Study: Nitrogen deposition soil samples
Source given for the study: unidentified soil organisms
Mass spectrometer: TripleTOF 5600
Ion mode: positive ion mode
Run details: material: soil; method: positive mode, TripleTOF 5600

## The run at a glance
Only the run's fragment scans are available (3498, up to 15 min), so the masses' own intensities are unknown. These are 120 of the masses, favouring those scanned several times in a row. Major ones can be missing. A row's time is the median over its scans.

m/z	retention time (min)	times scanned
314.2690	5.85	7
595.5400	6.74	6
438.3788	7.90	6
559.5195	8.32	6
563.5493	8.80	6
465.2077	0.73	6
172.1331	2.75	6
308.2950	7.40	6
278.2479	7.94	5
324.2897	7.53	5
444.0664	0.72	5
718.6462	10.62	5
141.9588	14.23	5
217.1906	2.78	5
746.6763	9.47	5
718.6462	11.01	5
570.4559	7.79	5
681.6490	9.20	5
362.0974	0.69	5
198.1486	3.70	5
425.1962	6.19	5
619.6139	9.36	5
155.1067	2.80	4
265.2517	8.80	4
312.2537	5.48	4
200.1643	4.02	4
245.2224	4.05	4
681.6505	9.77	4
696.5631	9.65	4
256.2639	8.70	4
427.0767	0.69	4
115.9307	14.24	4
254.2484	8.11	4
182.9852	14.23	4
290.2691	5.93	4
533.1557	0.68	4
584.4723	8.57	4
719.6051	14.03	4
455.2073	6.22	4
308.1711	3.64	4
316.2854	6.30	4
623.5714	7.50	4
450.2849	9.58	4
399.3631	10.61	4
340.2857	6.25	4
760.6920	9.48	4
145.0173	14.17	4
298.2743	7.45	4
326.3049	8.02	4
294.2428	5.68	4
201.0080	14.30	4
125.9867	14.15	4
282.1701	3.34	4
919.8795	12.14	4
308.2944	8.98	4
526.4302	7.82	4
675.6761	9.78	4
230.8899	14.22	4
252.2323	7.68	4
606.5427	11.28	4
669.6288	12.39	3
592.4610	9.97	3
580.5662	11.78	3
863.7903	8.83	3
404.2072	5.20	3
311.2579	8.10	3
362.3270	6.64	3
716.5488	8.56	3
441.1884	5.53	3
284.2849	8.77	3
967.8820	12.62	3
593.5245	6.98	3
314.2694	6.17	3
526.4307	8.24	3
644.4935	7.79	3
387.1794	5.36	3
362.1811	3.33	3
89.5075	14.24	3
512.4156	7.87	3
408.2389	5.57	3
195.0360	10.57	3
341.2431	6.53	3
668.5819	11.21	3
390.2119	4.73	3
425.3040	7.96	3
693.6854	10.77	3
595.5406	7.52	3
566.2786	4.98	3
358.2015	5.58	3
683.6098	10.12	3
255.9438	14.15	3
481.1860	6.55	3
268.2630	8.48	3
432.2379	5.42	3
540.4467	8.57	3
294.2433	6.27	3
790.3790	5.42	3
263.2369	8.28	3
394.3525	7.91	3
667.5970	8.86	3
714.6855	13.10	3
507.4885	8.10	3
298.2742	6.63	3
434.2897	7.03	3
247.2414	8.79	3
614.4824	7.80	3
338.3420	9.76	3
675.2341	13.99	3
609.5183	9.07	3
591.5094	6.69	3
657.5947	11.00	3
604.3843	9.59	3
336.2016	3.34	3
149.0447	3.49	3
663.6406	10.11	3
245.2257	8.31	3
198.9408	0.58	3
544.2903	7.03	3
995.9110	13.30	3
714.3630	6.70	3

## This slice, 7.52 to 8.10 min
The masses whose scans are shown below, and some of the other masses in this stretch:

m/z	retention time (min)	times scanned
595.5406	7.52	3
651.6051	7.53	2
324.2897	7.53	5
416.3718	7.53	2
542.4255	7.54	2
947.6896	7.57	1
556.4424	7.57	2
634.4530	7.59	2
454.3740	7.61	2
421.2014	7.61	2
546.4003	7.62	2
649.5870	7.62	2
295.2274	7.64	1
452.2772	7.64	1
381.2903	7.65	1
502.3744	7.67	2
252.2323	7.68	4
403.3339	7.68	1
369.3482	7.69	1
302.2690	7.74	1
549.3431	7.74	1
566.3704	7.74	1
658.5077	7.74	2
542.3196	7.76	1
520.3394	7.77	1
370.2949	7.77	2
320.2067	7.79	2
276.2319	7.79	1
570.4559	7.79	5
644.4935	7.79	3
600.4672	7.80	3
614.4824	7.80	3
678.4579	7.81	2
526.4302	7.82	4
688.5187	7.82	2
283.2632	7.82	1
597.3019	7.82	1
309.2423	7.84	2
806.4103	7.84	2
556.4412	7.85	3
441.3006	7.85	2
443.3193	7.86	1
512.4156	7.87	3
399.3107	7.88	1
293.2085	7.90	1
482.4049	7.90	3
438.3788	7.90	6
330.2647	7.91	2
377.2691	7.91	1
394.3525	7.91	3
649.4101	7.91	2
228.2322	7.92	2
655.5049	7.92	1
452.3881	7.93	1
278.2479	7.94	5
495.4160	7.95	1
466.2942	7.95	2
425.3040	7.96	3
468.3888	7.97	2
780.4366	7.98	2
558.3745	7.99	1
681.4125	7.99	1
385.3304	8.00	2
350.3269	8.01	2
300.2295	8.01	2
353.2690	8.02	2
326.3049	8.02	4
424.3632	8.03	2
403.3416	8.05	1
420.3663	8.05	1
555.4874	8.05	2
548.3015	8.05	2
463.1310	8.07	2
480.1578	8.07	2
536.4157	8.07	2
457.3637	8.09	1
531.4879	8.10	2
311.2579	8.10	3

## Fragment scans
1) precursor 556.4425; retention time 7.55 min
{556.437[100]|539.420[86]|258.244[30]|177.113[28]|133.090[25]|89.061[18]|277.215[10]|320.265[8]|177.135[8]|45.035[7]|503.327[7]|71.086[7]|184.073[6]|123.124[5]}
Ion formula C28H62NO9+; adduct and structure open. Confidence 0.97. Class: Organooxygen compounds.
Peaks: m/z 556.437 C28H62NO9+ precursor; m/z 539.420 C28H59O9+ (loss of NH3); m/z 277.215 C18H29O2+; m/z 258.244 C15H32NO2+; m/z 177.113 C8H17O4+; m/z 89.061 C4H9O2+; m/z 71.086 C5H11+; m/z 45.035 C2H5O+

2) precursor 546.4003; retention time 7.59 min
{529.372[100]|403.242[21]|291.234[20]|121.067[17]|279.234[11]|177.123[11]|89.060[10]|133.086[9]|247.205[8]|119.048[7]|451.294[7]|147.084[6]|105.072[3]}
Likely formula C29H52O8 ([M+NH4]+, ion C29H56NO8+). Confidence 0.94.
Peaks: m/z 529.372 C29H53O8+ (loss of NH3); m/z 291.234 C19H31O2+; m/z 279.234 C18H31O2+; m/z 247.205 C17H27O+; m/z 121.067 C8H9O+; m/z 119.048 C8H7O+

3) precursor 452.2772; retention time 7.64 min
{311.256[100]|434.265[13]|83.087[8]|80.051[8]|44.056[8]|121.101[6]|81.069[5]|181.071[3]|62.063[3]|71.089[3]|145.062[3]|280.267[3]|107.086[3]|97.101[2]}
[M+H]+ of LPE 16:1, C21H42NO7P (rule-based lipid annotation).
Peaks: m/z 434.265 C21H41NO6P+ (loss of H2O); m/z 311.256 C19H35O3+ (loss of C2H8NO4P); m/z 121.101 C9H13+; m/z 83.087 C6H11+; m/z 81.069 C6H9+; m/z 80.051 C5H6N+

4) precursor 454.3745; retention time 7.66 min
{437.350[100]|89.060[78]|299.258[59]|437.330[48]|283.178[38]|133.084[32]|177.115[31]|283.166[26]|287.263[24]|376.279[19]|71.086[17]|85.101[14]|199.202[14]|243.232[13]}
Ion formula C23H52NO7+; adduct and structure open. Confidence 0.99.
Peaks: m/z 437.350 C23H49O7+ (loss of NH3); m/z 283.178 C12H27O7+ (loss of C11H25N); m/z 243.232 C15H31O2+; m/z 89.060 C4H9O2+; m/z 85.101 C6H13+; m/z 71.086 C5H11+

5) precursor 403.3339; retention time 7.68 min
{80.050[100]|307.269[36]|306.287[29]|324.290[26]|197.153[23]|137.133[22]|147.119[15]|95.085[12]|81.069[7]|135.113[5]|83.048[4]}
Small ions: 137.133 C10H17+, 80.050 C5H6N+.

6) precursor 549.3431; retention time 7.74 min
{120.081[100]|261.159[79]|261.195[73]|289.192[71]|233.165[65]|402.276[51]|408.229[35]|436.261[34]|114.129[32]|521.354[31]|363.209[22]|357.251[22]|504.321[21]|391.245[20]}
Likely formula C32H44N4O4 ([M+H]+, ion C32H45N4O4+). Confidence 0.92. Class: Carboxylic acids and derivatives.
Peaks: m/z 521.354 C31H45N4O3+ (loss of CO); m/z 504.321 C31H42N3O3+ (loss of CH3NO); m/z 391.245 C30H31+; m/z 363.209 C23H27N2O2+ (loss of C9H18N2O2); m/z 289.192 C17H25N2O2+; m/z 261.195 C16H25N2O+; m/z 261.159 C15H21N2O2+; m/z 233.165 C14H21N2O+; m/z 120.081 C8H10N+; m/z 114.129 C7H16N+

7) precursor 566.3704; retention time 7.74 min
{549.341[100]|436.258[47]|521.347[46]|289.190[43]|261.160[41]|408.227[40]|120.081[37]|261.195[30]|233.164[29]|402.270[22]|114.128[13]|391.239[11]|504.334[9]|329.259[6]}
Appears at about the same time as scan 6, and together they fit one molecule, C32H44N4O4, as [M+H]+ there and [M+NH4]+ here. The ion is then C32H48N5O4+.
Peaks: m/z 549.341 C32H45N4O4+ (loss of NH3); m/z 521.347 C31H45N4O3+ (loss of CH3NO); m/z 504.334 C30H42N5O2+ (loss of C2H6O2); m/z 436.258 C26H34N3O3+ (loss of C6H14N2O); m/z 408.227 C24H30N3O3+ (loss of C8H18N2O); m/z 329.259 C21H33N2O+; m/z 261.160 C15H21N2O2+; m/z 120.081 C8H10N+; m/z 114.128 C7H16N+

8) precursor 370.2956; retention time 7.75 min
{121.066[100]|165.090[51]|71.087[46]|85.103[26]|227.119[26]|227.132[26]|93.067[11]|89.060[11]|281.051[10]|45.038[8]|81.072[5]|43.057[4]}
Likely formula C21H36O4 ([M+NH4]+, ion C21H40NO4+). Confidence 0.93. Class: Phenol ethers.
Peaks: m/z 165.090 C10H13O2+; m/z 121.066 C8H9O+; m/z 85.103 C6H13+; m/z 71.087 C5H11+

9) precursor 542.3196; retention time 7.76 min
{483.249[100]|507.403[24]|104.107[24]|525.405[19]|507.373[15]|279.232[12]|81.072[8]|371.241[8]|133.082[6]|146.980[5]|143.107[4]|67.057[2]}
Likely formula C26H50NO7P ([M+Na]+, ion C26H50NNaO7P+). Confidence 0.91. Class: Glycerophospholipids.
Peaks: m/z 483.249 C23H41NaO7P+ (loss of C3H9N); m/z 104.107 C5H14NO+; m/z 81.072 C6H9+

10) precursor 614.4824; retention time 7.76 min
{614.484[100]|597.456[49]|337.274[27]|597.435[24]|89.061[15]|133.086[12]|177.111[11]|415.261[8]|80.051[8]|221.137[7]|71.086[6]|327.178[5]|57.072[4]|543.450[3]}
Likely formula C31H64O10 ([M+NH4]+, ion C31H68NO10+). Confidence 0.94.
Peaks: m/z 614.484 C31H68NO10+ precursor; m/z 597.456 C31H65O10+ (loss of NH3); m/z 337.274 C21H37O3+; m/z 327.178 C17H27O6+; m/z 221.137 C10H21O5+; m/z 177.111 C8H17O4+; m/z 133.086 C6H13O3+; m/z 89.061 C4H9O2+; m/z 71.086 C5H11+
Chance of each structure for C31H64O10 [M+NH4]+: 27% CCCCCCCCCCCCCOCCOCCOCCOCCOCCOCCOCCOCCOCCO; 8% CC(C)CCCCCCCCCCOCCOCCOCCOCCOCCOCCOCCOCCOCCO; 65% none of these

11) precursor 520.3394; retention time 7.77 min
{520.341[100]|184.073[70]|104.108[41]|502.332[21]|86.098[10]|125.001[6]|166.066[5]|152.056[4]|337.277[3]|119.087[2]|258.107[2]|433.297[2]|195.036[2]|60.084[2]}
Elutes with scan 9, and the two masses fit one molecule, C26H50NO7P, as [M+Na]+ there and [M+H]+ here. lysophosphatidylcholine; LPC 18:2; C26H50NO7P; [M+H]+.
Peaks: m/z 520.341 C26H51NO7P+ precursor; m/z 502.332 C26H49NO6P+ (loss of H2O); m/z 184.073 C5H15NO4P+; m/z 166.066 C12H8N+; m/z 125.001 C2H6O4P+; m/z 104.108 C5H14NO+; m/z 86.098 C5H12N+

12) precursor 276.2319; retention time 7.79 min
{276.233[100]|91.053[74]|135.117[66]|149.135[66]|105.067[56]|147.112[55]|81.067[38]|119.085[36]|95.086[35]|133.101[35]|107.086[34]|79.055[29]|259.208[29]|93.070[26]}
Ion formula C18H30NO+; adduct and structure open. Confidence 0.92.
Peaks: m/z 276.233 C18H30NO+ precursor; m/z 259.208 C18H27O+ (loss of NH3); m/z 135.117 C10H15+ (loss of C8H15NO); m/z 133.101 C10H13+ (loss of C8H17NO); m/z 119.085 C9H11+ (loss of C9H19NO); m/z 107.086 C8H11+ (loss of C10H19NO); m/z 95.086 C7H11+ (loss of C11H19NO); m/z 93.070 C7H9+ (loss of C11H21NO); m/z 91.053 C7H7+ (loss of C11H23NO); m/z 79.055 C6H7+ (loss of C12H23NO)

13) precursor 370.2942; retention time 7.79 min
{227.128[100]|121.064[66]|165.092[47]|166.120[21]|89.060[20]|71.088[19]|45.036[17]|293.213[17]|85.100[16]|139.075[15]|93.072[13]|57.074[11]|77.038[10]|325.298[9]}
Likely formula C21H36O4 ([M+NH4]+, ion C21H40NO4+). Confidence 0.94. Class: Phenol ethers.
Peaks: m/z 293.213 C18H29O3+; m/z 227.128 C12H19O4+ (loss of C9H21N); m/z 165.092 C10H13O2+; m/z 139.075 C8H11O2+; m/z 121.064 C8H9O+; m/z 85.100 C6H13+; m/z 77.038 C6H5+
Chance of each structure for C21H36O4 [M+NH4]+: 29% CCCCCCC(C)(C)c1ccc(OCCOCCOCCO)cc1; 71% none of these

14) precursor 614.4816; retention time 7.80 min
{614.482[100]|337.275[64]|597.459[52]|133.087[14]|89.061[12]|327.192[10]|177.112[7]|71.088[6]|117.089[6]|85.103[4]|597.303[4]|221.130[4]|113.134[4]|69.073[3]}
Likely formula C31H64O10 ([M+NH4]+, ion C31H68NO10+). Confidence 0.93. Class: Organooxygen compounds.
Peaks: m/z 614.482 C31H68NO10+ precursor; m/z 597.459 C31H65O10+ (loss of NH3); m/z 337.275 C21H37O3+; m/z 177.112 C8H17O4+; m/z 133.087 C6H13O3+; m/z 113.134 C8H17+; m/z 89.061 C4H9O2+; m/z 85.103 C6H13+
Chance of each structure for C31H64O10 [M+NH4]+: 27% CCCCCCCCCCCCCOCCOCCOCCOCCOCCOCCOCCOCCOCCO; 8% CC(C)CCCCCCCCCCOCCOCCOCCOCCOCCOCCOCCOCCOCCO; 65% none of these

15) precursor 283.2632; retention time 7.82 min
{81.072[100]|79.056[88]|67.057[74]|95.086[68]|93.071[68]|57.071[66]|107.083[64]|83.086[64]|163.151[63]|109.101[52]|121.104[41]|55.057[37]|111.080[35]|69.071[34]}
Ion formula C18H35O2+; adduct and structure open. Confidence 1.00.
Peaks: m/z 111.080 C7H11O+ (loss of C11H24O); m/z 109.101 C8H13+ (loss of C10H22O2); m/z 95.086 C7H11+ (loss of C11H24O2); m/z 93.071 C7H9+; m/z 83.086 C6H11+; m/z 81.072 C6H9+; m/z 69.071 C5H9+; m/z 57.071 C4H9+

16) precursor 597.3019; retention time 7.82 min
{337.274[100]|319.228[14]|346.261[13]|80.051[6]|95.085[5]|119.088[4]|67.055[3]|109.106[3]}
Likely the lipid LPI 18:2 (C27H49O12P, [M+H]+). Confidence 0.70.
Peaks: m/z 337.274 C21H37O3+; m/z 319.228 C20H31O3+; m/z 95.085 C7H11+

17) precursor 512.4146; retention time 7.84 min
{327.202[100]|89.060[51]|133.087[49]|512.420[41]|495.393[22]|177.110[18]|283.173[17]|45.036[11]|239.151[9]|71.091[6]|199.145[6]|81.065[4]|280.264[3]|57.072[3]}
Likely formula C26H54O8 ([M+NH4]+, ion C26H58NO8+). Confidence 0.96. Class: Organooxygen compounds.
Peaks: m/z 512.420 C26H58NO8+ precursor; m/z 495.393 C26H55O8+ (loss of NH3); m/z 327.202 C14H31O8+ (loss of C12H27N); m/z 283.173 C12H27O7+; m/z 133.087 C6H13O3+; m/z 89.060 C4H9O2+
Chance of each structure for C26H54O8 [M+NH4]+: 18% Dodecylheptaglycol, CCCCCCCCCCCCOCCOCCOCCOCCOCCOCCOCCO; 7% CCCCCCCCCCC(C)OCCOCCOCCOCCOCCOCCOCCO (in silico); 6% CCCCCCCC(CCCC)OCCOCCOCCOCCOCCOCCOCCO; 69% none of these

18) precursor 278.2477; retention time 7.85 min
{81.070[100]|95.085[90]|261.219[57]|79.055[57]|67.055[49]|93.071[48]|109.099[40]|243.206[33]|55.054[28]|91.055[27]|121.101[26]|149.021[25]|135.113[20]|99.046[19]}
Ion formula C18H32NO+; adduct and structure open. Confidence 0.98.
Peaks: m/z 261.219 C18H29O+ (loss of NH3); m/z 121.101 C9H13+ (loss of C9H19NO); m/z 95.085 C7H11+ (loss of C11H21NO); m/z 93.071 C7H9+ (loss of C11H23NO); m/z 91.055 C7H7+ (loss of C11H25NO); m/z 81.070 C6H9+ (loss of C12H23NO); m/z 79.055 C6H7+ (loss of C12H25NO); m/z 67.055 C5H7+; m/z 55.054 C4H7+

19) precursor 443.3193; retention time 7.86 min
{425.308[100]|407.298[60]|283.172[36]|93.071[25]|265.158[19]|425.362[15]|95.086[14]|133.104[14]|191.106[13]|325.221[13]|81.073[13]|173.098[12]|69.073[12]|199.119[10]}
Best ion formula, uncertain: C28H43O4+. Confidence 0.56.
Peaks: m/z 425.308 C28H41O3+ (loss of H2O); m/z 407.298 C28H39O2+ (loss of 2 H2O); m/z 283.172 C19H23O2+ (loss of C9H20O2); m/z 191.106 C12H15O2+; m/z 173.098 C12H13O+; m/z 95.086 C7H11+; m/z 93.071 C7H9+
Chance of each structure: 10% ergosta-4,7,22-trien-3beta,9alpha,14beta-trihydroxyl-6-one, CC(C)C(C)C=CC(C)C1CCC2(O)C3=CC(=O)C4=CC(O)CCC4(C)C3(O)CCC12C as [M+H]+; 4% CC(C)C(C)C=CC(C)C1CCC2(O)C3=CC(=O)C4(O)CC(O)CCC4(C)C3(O)CCC12C as [M+H-H2O]+; 86% none of these

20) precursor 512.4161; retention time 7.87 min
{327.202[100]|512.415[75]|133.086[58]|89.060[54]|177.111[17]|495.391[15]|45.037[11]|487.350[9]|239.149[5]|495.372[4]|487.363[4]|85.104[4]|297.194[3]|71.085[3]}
Likely formula C26H54O8 ([M+NH4]+, ion C26H58NO8+). Confidence 0.94. Class: Organooxygen compounds.
Peaks: m/z 512.415 C26H58NO8+ precursor; m/z 495.391 C26H55O8+ (loss of NH3); m/z 327.202 C14H31O8+ (loss of C12H27N); m/z 239.149 C10H23O6+; m/z 177.111 C8H17O4+; m/z 133.086 C6H13O3+; m/z 89.060 C4H9O2+
Chance of each structure for C26H54O8 [M+NH4]+: 18% Dodecylheptaglycol, CCCCCCCCCCCCOCCOCCOCCOCCOCCOCCOCCO; 7% CCCCCCCCCCC(C)OCCOCCOCCOCCOCCOCCOCCO (in silico); 6% CCCCCCCC(CCCC)OCCOCCOCCOCCOCCOCCOCCO; 69% none of these

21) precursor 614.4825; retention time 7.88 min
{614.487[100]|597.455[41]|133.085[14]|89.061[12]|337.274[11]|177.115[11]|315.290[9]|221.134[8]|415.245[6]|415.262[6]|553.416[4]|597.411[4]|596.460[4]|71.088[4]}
Ion formula C31H68NO10+; adduct and structure open. Confidence 0.97. Class: Organooxygen compounds.
Peaks: m/z 614.487 C31H68NO10+ precursor; m/z 597.455 C31H65O10+ (loss of NH3); m/z 337.274 C21H37O3+; m/z 315.290 C19H39O3+; m/z 221.134 C17H17+; m/z 133.085 C6H13O3+; m/z 89.061 C4H9O2+

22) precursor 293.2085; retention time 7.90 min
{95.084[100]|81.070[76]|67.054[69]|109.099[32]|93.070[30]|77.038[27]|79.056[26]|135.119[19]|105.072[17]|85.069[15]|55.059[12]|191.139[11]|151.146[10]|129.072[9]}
Ion formula C18H29O3+; adduct and structure open. Confidence 0.97.
Peaks: m/z 95.084 C7H11+ (loss of C11H18O3); m/z 93.070 C7H9+; m/z 81.070 C6H9+; m/z 77.038 C6H5+; m/z 67.054 C5H7+

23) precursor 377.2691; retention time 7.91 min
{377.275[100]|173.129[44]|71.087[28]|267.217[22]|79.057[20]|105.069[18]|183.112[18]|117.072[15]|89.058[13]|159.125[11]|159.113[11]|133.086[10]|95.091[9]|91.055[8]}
Small ions: 91.055 C7H7+, 71.087 C5H11+.

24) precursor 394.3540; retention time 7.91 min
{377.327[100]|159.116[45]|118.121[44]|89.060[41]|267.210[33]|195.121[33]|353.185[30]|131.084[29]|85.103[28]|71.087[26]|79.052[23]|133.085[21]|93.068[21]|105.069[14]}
Best ion formula, uncertain: C21H48NO5+. This scan alone may not settle the call. Confidence 0.73.
Peaks: m/z 377.327 C21H45O5+ (loss of NH3); m/z 195.121 C8H19O5+ (loss of C13H29N); m/z 159.116 C12H15+; m/z 105.069 C8H9+; m/z 93.068 C7H9+; m/z 71.087 C5H11+
Chance of each structure for C21H44O5 [M+NH4]+: 24% 2-[2-[2-(2-tridecoxyethoxy)ethoxy]ethoxy]ethanol, CCCCCCCCCCCCCOCCOCCOCCOCCO; 4% 2-[2-[2-[2-(11-methyldodecoxy)ethoxy]ethoxy]ethoxy]ethanol, CC(C)CCCCCCCCCCOCCOCCOCCOCCO; 72% none of these

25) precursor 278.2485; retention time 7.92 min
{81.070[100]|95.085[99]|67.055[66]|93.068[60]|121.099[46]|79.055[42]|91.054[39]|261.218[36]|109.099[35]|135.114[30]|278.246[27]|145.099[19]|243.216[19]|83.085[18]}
Ion formula C18H32NO+; adduct and structure open. Confidence 0.98.
Peaks: m/z 278.246 C18H32NO+ precursor; m/z 95.085 C7H11+ (loss of C11H21NO); m/z 91.054 C7H7+ (loss of C11H25NO); m/z 83.085 C6H11+ (loss of C12H21NO); m/z 81.070 C6H9+ (loss of C12H23NO); m/z 79.055 C6H7+ (loss of C12H25NO); m/z 67.055 C5H7+

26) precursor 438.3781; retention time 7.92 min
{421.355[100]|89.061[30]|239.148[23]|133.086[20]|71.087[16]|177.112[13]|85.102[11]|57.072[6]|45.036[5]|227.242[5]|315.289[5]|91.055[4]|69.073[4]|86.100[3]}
Likely formula C23H48O6 ([M+NH4]+, ion C23H52NO6+). Confidence 0.98. Class: Organooxygen compounds.
Peaks: m/z 421.355 C23H49O6+ (loss of NH3); m/z 239.148 C10H23O6+ (loss of C13H29N); m/z 91.055 C7H7+; m/z 85.102 C6H13+
Chance of each structure for C23H48O6 [M+NH4]+: 13% 2-[2-[2-[2-(2-tridecoxyethoxy)ethoxy]ethoxy]ethoxy]ethanol, CCCCCCCCCCCCCOCCOCCOCCOCCOCCO; 9% CC(C)CCCCCCCCCCOCCOCCOCCOCCOCCO; 3% CCCCCCCCCCC(C)COCCOCCOCCOCCOCCO (in silico); 75% none of these

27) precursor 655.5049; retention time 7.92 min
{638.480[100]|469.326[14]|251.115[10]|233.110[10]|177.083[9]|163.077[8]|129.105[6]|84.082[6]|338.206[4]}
Best ion formula, uncertain: C33H71N2O10+. Another ion of the same compound would help confirm this. Confidence 0.59.
Peaks: m/z 638.480 C33H68NO10+ (loss of NH3); m/z 163.077 C10H11O2+; m/z 84.082 C5H10N+

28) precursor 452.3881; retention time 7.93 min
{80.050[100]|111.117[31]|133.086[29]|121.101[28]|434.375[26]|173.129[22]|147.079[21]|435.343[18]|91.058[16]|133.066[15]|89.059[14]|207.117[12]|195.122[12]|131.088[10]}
Neutral losses: H2O to 434.375. Small ions: 111.117 C8H15+, 89.059 C4H9O2+, 80.050 C5H6N+.

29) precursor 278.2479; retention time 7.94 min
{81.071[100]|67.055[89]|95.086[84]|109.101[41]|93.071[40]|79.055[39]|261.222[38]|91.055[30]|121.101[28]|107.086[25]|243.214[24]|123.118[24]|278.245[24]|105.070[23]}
Ion formula C18H32NO+; adduct and structure open. Confidence 0.98.
Peaks: m/z 261.222 C18H29O+ (loss of NH3); m/z 123.118 C9H15+ (loss of C9H17NO); m/z 121.101 C9H13+ (loss of C9H19NO); m/z 109.101 C8H13+ (loss of C10H19NO); m/z 107.086 C8H11+ (loss of C10H21NO); m/z 105.070 C8H9+ (loss of C10H23NO); m/z 95.086 C7H11+ (loss of C11H21NO); m/z 93.071 C7H9+ (loss of C11H23NO); m/z 91.055 C7H7+ (loss of C11H25NO); m/z 81.071 C6H9+ (loss of C12H23NO); m/z 79.055 C6H7+ (loss of C12H25NO); m/z 67.055 C5H7+

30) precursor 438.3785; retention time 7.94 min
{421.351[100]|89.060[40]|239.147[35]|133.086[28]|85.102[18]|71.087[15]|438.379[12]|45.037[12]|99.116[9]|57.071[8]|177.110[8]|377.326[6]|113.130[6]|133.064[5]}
Likely formula C23H48O6 ([M+NH4]+, ion C23H52NO6+). Confidence 0.98. Class: Organooxygen compounds.
Peaks: m/z 438.379 C23H52NO6+ precursor; m/z 421.351 C23H49O6+ (loss of NH3); m/z 377.326 C21H45O5+ (loss of C2H7NO); m/z 239.147 C10H23O6+ (loss of C13H29N); m/z 133.064 C9H9O+; m/z 99.116 C7H15+; m/z 85.102 C6H13+; m/z 71.087 C5H11+; m/z 57.071 C4H9+
Chance of each structure for C23H48O6 [M+NH4]+: 13% 2-[2-[2-[2-(2-tridecoxyethoxy)ethoxy]ethoxy]ethoxy]ethanol, CCCCCCCCCCCCCOCCOCCOCCOCCOCCO; 9% CC(C)CCCCCCCCCCOCCOCCOCCOCCOCCO; 3% CCCCCCCCCCC(C)COCCOCCOCCOCCOCCO (in silico); 75% none of these

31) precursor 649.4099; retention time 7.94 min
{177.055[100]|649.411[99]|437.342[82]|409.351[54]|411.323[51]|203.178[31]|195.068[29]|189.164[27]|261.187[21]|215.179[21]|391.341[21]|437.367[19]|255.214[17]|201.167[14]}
Likely formula C40H56O7 ([M+H]+, ion C40H57O7+). Confidence 0.92. Class: Prenol lipids.
Peaks: m/z 649.411 C40H57O7+ precursor; m/z 437.367 C27H49O4+; m/z 437.342 C30H45O2+; m/z 411.323 C28H43O2+; m/z 409.351 C29H45O+; m/z 391.341 C22H47O5+; m/z 261.187 C17H25O2+; m/z 215.179 C16H23+; m/z 203.178 C15H23+; m/z 189.164 C14H21+; m/z 177.055 C10H9O3+

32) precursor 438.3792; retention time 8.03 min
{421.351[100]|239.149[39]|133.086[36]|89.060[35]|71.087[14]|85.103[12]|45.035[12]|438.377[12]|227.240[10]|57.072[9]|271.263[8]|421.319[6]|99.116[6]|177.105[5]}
Likely formula C23H48O6 ([M+NH4]+, ion C23H52NO6+). Confidence 0.97. Class: Organooxygen compounds.
Peaks: m/z 438.377 C23H52NO6+ precursor; m/z 421.351 C23H49O6+ (loss of NH3); m/z 239.149 C10H23O6+ (loss of C13H29N); m/z 99.116 C7H15+; m/z 85.103 C6H13+; m/z 71.087 C5H11+; m/z 57.072 C4H9+
Chance of each structure for C23H48O6 [M+NH4]+: 13% 2-[2-[2-[2-(2-tridecoxyethoxy)ethoxy]ethoxy]ethoxy]ethanol, CCCCCCCCCCCCCOCCOCCOCCOCCOCCO; 9% CC(C)CCCCCCCCCCOCCOCCOCCOCCOCCO; 3% CCCCCCCCCCC(C)COCCOCCOCCOCCOCCO (in silico); 75% none of these

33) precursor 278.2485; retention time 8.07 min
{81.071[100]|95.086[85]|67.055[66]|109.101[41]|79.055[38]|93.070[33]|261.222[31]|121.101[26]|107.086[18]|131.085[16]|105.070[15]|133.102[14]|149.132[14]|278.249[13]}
Ion formula C18H32NO+; adduct and structure open. Confidence 0.98. Class: Fatty Acyls.
Peaks: m/z 278.249 C18H32NO+ precursor; m/z 261.222 C18H29O+ (loss of NH3); m/z 149.132 C11H17+ (loss of C7H15NO); m/z 133.102 C10H13+ (loss of C8H19NO); m/z 131.085 C10H11+; m/z 121.101 C9H13+ (loss of C9H19NO); m/z 109.101 C8H13+ (loss of C10H19NO); m/z 107.086 C8H11+ (loss of C10H21NO); m/z 105.070 C8H9+ (loss of C10H23NO); m/z 95.086 C7H11+ (loss of C11H21NO); m/z 93.070 C7H9+ (loss of C11H23NO); m/z 81.071 C6H9+ (loss of C12H23NO); m/z 79.055 C6H7+ (loss of C12H25NO); m/z 67.055 C5H7+

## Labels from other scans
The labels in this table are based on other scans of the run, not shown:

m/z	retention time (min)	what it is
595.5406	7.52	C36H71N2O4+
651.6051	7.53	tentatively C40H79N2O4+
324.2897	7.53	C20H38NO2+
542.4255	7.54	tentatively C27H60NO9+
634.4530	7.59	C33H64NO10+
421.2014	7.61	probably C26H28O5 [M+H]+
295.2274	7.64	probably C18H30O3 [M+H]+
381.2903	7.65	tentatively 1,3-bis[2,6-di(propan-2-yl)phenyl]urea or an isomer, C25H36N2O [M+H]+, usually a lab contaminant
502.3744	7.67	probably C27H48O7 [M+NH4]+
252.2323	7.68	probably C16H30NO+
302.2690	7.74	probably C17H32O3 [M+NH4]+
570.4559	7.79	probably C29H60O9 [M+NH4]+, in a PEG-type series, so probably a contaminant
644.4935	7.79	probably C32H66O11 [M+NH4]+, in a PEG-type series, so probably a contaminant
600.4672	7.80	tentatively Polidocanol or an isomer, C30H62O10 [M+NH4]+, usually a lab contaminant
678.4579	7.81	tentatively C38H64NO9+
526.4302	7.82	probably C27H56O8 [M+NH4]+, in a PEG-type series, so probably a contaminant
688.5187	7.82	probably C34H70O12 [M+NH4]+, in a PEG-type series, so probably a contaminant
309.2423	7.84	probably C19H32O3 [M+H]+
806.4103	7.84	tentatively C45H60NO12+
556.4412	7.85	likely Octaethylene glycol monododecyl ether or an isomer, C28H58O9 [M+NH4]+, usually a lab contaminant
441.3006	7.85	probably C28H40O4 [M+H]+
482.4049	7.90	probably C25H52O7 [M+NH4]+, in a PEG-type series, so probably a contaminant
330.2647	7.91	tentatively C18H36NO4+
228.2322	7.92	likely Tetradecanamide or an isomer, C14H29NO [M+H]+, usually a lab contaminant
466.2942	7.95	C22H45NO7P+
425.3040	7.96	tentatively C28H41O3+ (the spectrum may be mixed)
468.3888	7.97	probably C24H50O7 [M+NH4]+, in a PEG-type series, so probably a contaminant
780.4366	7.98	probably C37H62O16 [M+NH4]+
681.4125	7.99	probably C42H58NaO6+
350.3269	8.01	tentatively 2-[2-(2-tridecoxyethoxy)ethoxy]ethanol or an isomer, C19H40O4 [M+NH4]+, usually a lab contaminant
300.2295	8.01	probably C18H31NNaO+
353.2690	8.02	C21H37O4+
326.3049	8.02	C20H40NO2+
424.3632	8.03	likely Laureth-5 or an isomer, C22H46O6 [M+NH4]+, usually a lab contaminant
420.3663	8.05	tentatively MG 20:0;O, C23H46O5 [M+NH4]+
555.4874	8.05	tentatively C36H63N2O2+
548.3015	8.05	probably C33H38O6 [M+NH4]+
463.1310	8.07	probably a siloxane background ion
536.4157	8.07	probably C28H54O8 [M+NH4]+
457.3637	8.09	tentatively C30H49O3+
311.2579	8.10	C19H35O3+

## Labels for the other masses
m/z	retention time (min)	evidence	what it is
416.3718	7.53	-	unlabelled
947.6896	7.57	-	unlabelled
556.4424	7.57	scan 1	C28H62NO9+, in a PEG-type series, so probably a contaminant
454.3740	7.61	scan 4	C23H52NO7+
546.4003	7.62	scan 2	probably C29H52O8 [M+NH4]+
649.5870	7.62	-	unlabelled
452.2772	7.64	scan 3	LPE 16:1, C21H42NO7P [M+H]+
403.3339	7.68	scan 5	unlabelled
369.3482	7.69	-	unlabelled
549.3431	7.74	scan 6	probably C32H44N4O4 [M+H]+
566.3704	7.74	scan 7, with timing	probably [M+NH4]+ of the molecule that gives 549.3431 (C32H44N4O4)
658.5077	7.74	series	probably a PEG-type polymer or detergent, in a series 44.026 Da apart in neutral mass
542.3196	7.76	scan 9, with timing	probably [M+Na]+ of the molecule that gives 520.3394 (LPC 18:2)
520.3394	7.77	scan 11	LPC 18:2, C26H50NO7P [M+H]+
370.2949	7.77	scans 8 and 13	probably C21H36O4 [M+NH4]+
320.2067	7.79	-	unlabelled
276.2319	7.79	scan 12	C18H30NO+
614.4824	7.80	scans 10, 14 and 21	probably C31H64O10 [M+NH4]+, in a PEG-type series, so probably a contaminant
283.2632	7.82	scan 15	C18H35O2+
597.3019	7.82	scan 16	likely LPI 18:2, C27H49O12P [M+H]+
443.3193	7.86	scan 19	tentatively C28H43O4+
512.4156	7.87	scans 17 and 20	probably C26H54O8 [M+NH4]+, in a PEG-type series, so probably a contaminant
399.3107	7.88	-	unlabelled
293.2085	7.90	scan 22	C18H29O3+
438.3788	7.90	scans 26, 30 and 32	probably C23H48O6 [M+NH4]+, in a PEG-type series, so probably a contaminant
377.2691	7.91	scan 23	unlabelled
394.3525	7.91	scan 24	tentatively C21H48NO5+, in a PEG-type series, so probably a contaminant
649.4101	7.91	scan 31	probably C40H56O7 [M+H]+
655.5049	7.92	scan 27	tentatively C33H71N2O10+
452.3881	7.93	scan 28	unlabelled
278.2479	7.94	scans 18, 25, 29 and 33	C18H32NO+
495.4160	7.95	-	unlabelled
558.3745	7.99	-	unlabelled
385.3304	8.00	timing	probably [M+H-H2O]+ of the molecule that gives 420.3663 (tentatively MG 20:0;O)
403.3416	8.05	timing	probably [M+H]+ of the molecule that gives 420.3663 (tentatively MG 20:0;O)
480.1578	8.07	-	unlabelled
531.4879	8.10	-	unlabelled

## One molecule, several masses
- At 7.74 min, 2 masses probably come from one molecule, C32H44N4O4: 549.3431 [M+H]+ and 566.3704 [M+NH4]+.
- At 7.77 min, 2 masses probably come from one molecule, LPC 18:2 (C26H50NO7P): 520.3394 [M+H]+ and 542.3196 [M+Na]+.
- At 8.05 min, 3 masses probably come from one molecule, tentatively MG 20:0;O (C23H46O5): 420.3663 [M+NH4]+, 403.3416 [M+H]+ and 385.3304 [M+H-H2O]+.